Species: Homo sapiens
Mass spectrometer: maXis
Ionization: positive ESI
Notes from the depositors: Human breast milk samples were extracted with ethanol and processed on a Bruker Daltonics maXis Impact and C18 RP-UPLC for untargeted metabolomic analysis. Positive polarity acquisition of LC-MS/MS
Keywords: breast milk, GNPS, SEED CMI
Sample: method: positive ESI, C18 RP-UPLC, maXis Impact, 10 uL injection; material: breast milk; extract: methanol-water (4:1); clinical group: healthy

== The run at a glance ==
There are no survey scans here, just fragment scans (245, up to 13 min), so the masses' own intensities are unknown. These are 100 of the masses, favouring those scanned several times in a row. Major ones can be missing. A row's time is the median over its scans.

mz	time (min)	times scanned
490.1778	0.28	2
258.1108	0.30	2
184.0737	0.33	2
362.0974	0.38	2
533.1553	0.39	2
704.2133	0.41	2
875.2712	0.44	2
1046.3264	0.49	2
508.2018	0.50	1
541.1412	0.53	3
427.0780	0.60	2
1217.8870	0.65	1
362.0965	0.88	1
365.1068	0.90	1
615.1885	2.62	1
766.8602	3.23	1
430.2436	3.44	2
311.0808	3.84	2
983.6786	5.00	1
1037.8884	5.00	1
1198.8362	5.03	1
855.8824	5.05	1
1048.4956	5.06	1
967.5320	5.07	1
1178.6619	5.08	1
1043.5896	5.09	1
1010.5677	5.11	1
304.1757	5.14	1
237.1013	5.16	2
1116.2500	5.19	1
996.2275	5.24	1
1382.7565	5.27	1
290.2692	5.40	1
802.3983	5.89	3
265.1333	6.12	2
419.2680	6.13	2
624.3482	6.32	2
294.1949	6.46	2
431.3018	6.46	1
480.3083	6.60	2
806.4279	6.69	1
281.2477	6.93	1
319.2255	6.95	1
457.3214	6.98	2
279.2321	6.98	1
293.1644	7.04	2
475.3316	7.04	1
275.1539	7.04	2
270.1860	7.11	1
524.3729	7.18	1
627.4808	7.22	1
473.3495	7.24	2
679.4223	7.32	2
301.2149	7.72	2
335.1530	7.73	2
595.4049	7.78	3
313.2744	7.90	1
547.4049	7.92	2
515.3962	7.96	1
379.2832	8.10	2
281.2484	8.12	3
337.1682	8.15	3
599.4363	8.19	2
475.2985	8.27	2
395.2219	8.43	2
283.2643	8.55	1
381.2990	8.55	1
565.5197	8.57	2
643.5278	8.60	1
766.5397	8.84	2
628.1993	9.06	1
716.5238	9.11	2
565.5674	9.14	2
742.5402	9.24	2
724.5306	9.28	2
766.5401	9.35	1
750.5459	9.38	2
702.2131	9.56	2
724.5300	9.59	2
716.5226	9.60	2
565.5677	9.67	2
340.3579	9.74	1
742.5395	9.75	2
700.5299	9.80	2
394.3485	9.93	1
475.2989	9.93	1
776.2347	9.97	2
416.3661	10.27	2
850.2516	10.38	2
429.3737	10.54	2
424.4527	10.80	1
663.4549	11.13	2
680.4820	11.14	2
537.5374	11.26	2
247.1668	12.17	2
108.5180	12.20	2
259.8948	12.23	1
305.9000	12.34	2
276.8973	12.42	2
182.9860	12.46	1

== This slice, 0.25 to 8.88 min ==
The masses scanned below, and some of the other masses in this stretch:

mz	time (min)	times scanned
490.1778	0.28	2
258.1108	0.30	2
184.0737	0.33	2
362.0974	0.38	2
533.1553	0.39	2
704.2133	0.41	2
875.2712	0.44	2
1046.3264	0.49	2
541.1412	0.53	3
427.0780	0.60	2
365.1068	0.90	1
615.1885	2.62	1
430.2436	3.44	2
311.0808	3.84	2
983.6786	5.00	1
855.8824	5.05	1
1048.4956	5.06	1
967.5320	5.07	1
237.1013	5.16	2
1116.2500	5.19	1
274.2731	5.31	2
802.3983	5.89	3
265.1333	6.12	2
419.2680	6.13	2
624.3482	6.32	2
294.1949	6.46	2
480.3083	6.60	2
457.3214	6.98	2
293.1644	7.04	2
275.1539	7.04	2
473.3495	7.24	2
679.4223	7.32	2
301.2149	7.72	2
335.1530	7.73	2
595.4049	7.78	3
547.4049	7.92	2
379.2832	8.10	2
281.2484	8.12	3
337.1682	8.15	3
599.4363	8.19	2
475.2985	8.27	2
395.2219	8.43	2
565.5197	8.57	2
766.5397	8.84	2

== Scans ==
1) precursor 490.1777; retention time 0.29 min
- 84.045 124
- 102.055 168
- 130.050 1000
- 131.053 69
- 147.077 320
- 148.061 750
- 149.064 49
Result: Probably not a sample metabolite as such: magnesium adduct ion, MgC17H30N4O11+. Estimated probability 0.56.

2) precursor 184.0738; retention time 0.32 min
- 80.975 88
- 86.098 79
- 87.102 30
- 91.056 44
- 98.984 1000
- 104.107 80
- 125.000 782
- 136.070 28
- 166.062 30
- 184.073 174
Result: The ion is C5H15NO4P+. A better scan would help confirm this. Estimated probability 0.92.
Peaks:
  98.984 H4O4P+ (C5H11N lost)
  104.107 C5H14NO+ (HPO3 lost)
  125.000 C2H6O4P+ (C3H9N lost)
  184.073 C5H15NO4P+ precursor

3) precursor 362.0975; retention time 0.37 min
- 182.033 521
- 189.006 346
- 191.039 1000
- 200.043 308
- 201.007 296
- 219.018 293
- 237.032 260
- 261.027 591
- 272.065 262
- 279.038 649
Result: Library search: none. Formula: undetermined. Precursor loses C6H10O5 to 200.043, C6H12O6 to 182.033.

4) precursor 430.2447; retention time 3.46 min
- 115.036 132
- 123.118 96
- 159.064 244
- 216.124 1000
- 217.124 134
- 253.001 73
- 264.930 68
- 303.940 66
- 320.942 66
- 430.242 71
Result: Best ion formula, uncertain: C21H36NO8+. A better scan would help confirm this. Estimated probability 0.75.
Peaks:
  159.064 C7H11O4+
  216.124 C10H18NO4+
  430.242 C21H36NO8+ precursor

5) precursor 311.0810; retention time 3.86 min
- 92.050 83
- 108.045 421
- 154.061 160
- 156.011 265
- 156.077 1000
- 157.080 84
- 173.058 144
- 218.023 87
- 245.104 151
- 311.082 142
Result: Likely Sulfadimethoxine, COc1cc(NS(=O)(=O)c2ccc(N)cc2)nc(OC)n1 (C12H14N4O4S, [M+H]+). Estimated probability 0.79. Class: Benzene and substituted derivatives.
Structure candidates for C12H14N4O4S [M+H]+, most likely first:
  Sulfadimethoxine, COc1cc(NS(=O)(=O)c2ccc(N)cc2)nc(OC)n1 0.79
  sulphamoprine, COc1cc(OC)nc(NS(=O)(=O)c2ccc(N)cc2)n1 0.09
  Sulfadoxine, COc1ncnc(NS(=O)(=O)c2ccc(N)cc2)c1OC 0.05
  none of these 0.07
Peaks:
  92.050 C6H6N+ from *c1ccc(N)cc1
  108.045 C6H6NO+
  154.061 C6H8N3O2+ from *Nc1cc(OC)nc(OC)n1
  156.011 C6H6NO2S+ from *S(=O)(=O)c1ccc(N)cc1
  156.077 C6H10N3O2+ from *Nc1cc(OC)nc(OC)n1
  173.058 C9H7N3O+•
  218.023 C6H8N3O4S+ from *S(=O)(=O)Nc1cc(OC)nc(OC)n1
  245.104 C12H13N4O2+ (H2O2S lost)
  311.082 C12H15N4O4S+ precursor

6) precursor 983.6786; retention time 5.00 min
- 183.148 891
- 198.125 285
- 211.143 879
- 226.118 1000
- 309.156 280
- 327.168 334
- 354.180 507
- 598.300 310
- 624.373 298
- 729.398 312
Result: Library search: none. Formula: undetermined.

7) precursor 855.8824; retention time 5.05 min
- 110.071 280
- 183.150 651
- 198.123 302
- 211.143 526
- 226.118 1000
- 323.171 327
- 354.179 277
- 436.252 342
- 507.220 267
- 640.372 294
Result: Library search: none. Formula: undetermined. Low-mass fragments fit 110.071 C5H8N3+. Possible markers: 110.071 (histidine immonium).

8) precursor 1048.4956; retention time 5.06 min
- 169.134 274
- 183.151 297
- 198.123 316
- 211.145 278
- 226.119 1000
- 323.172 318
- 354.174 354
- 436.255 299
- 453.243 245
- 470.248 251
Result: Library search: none. Formula: undetermined. Low-mass fragments fit 169.134 C9H17N2O+.

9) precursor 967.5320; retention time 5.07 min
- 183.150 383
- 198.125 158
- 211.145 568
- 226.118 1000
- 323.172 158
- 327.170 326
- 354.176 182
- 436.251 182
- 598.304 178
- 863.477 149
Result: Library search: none. Formula: undetermined.

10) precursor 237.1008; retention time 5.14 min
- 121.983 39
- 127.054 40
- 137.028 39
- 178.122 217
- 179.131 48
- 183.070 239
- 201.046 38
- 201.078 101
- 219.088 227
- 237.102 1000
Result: Best ion formula, uncertain: C15H13N2O+. A better scan would help confirm this.

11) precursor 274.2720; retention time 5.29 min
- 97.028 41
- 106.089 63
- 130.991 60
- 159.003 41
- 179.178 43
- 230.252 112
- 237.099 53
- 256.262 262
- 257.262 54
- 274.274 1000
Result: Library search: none. Formula: undetermined. Precursor loses H2O to 256.262.

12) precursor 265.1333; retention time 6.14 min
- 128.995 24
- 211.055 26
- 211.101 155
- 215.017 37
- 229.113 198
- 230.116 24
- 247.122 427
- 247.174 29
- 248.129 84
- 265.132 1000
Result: Best ion formula, uncertain: C17H17N2O+. A better scan would help confirm this.

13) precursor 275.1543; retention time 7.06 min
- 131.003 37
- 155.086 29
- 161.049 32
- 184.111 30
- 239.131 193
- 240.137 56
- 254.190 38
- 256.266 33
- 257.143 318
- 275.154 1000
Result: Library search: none. Formula: undetermined. Precursor loses H2O to 257.143. Low-mass fragments fit 155.086 C12H11+.

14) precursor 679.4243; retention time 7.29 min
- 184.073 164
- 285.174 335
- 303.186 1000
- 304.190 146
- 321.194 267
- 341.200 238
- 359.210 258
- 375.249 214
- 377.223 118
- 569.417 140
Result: Best ion formula, uncertain: C34H63O13+. Another ion of the same compound would help confirm this. Much of the strong signal is not assigned to this ion.

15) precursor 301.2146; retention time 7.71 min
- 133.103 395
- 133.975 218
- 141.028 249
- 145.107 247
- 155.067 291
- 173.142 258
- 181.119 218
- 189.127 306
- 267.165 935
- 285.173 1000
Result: Best ion formula, uncertain: C18H30NaO2+. A better scan would help confirm this. Much of the strong signal is not assigned to this ion.

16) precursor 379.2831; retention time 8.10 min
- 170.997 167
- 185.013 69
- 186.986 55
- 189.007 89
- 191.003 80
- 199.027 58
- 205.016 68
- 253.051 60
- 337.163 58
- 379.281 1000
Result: Best ion formula, uncertain: C21H40NaO4+. Another ion of the same compound would help confirm this.

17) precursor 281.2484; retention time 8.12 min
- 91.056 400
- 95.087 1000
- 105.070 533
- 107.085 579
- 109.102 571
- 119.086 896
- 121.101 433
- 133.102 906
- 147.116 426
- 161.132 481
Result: The ion is C18H33O2+. A better scan would help confirm this. Estimated probability 0.97.
Peaks:
  105.070 C8H9+
  107.085 C8H11+ (C10H22O2 lost)
  119.086 C9H11+
  121.101 C9H13+ (C9H20O2 lost)
  133.102 C10H13+
  147.116 C11H15+

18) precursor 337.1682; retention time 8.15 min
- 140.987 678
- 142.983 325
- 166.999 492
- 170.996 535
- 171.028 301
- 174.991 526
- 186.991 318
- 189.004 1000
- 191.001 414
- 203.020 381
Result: Likely metal adduct ion. Estimated probability 0.71.

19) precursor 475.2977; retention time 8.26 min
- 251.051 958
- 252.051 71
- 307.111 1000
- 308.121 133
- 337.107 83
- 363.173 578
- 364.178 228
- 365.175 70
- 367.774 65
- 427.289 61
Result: Tentatively bis(2,4-ditert-butylphenyl) hydrogen phosphate, CC(C)(C)c1ccc(OP(=O)(O)Oc2ccc(C(C)(C)C)cc2C(C)(C)C)c(C(C)(C)C)c1 (C28H43O4P, [M+H]+). Estimated probability 0.54. Class: Organic phosphoric acids and derivatives. A better scan would help confirm this.
Structure candidates for C28H43O4P [M+H]+, most likely first:
  bis(2,4-ditert-butylphenyl) hydrogen phosphate, CC(C)(C)c1ccc(OP(=O)(O)Oc2ccc(C(C)(C)C)cc2C(C)(C)C)c(C(C)(C)C)c1 0.54
  none of these 0.46
Peaks:
  307.111 C16H20O4P+ (C12H24 lost)
  363.173 C20H28O4P+ (C8H16 lost)

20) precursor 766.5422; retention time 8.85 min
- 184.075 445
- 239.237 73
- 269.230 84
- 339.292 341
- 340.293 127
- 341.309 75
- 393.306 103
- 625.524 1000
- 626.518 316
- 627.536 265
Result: The ion is C43H77NO8P+. Estimated probability 0.97. Class: Glycerophospholipids. A better scan would help confirm this.
Peaks:
  184.075 C12H10NO+
  239.237 C16H31O+
  339.292 C24H37N+•
  627.536 C41H71O4+ (C2H6NO4P lost)

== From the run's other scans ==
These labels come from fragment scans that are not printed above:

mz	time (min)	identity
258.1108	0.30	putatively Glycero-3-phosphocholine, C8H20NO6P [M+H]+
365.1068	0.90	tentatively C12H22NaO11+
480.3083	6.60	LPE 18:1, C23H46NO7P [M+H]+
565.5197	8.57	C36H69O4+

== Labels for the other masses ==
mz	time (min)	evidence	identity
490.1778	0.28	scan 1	probably a magnesium adduct ion
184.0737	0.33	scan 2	probably C5H15NO4P+
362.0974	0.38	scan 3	no label
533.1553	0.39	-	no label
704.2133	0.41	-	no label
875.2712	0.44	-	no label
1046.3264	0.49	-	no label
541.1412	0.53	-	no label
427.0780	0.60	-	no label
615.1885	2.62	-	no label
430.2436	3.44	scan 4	tentatively C21H36NO8+
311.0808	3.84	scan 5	likely Sulfadimethoxine, C12H14N4O4S [M+H]+, often an added standard
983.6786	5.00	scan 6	no label
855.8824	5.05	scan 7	no label
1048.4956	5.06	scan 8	no label
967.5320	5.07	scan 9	no label
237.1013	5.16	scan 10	tentatively C15H13N2O+
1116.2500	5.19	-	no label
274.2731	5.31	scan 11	no label
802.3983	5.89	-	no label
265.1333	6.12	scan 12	tentatively C17H17N2O+
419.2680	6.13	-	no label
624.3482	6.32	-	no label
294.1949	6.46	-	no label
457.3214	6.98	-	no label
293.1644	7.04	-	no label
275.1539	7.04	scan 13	no label
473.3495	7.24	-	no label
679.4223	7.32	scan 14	tentatively C34H63O13+ (the spectrum may be mixed)
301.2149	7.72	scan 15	tentatively C18H30NaO2+ (the spectrum may be mixed)
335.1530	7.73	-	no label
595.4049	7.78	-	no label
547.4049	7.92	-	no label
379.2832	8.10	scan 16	tentatively C21H40NaO4+
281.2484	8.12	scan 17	probably C18H33O2+
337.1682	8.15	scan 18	probably a metal adduct ion
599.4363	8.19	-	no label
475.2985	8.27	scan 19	tentatively bis(2,4-ditert-butylphenyl) hydrogen phosphate, C28H43O4P [M+H]+, usually a lab contaminant
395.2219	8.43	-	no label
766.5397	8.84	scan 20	probably C43H77NO8P+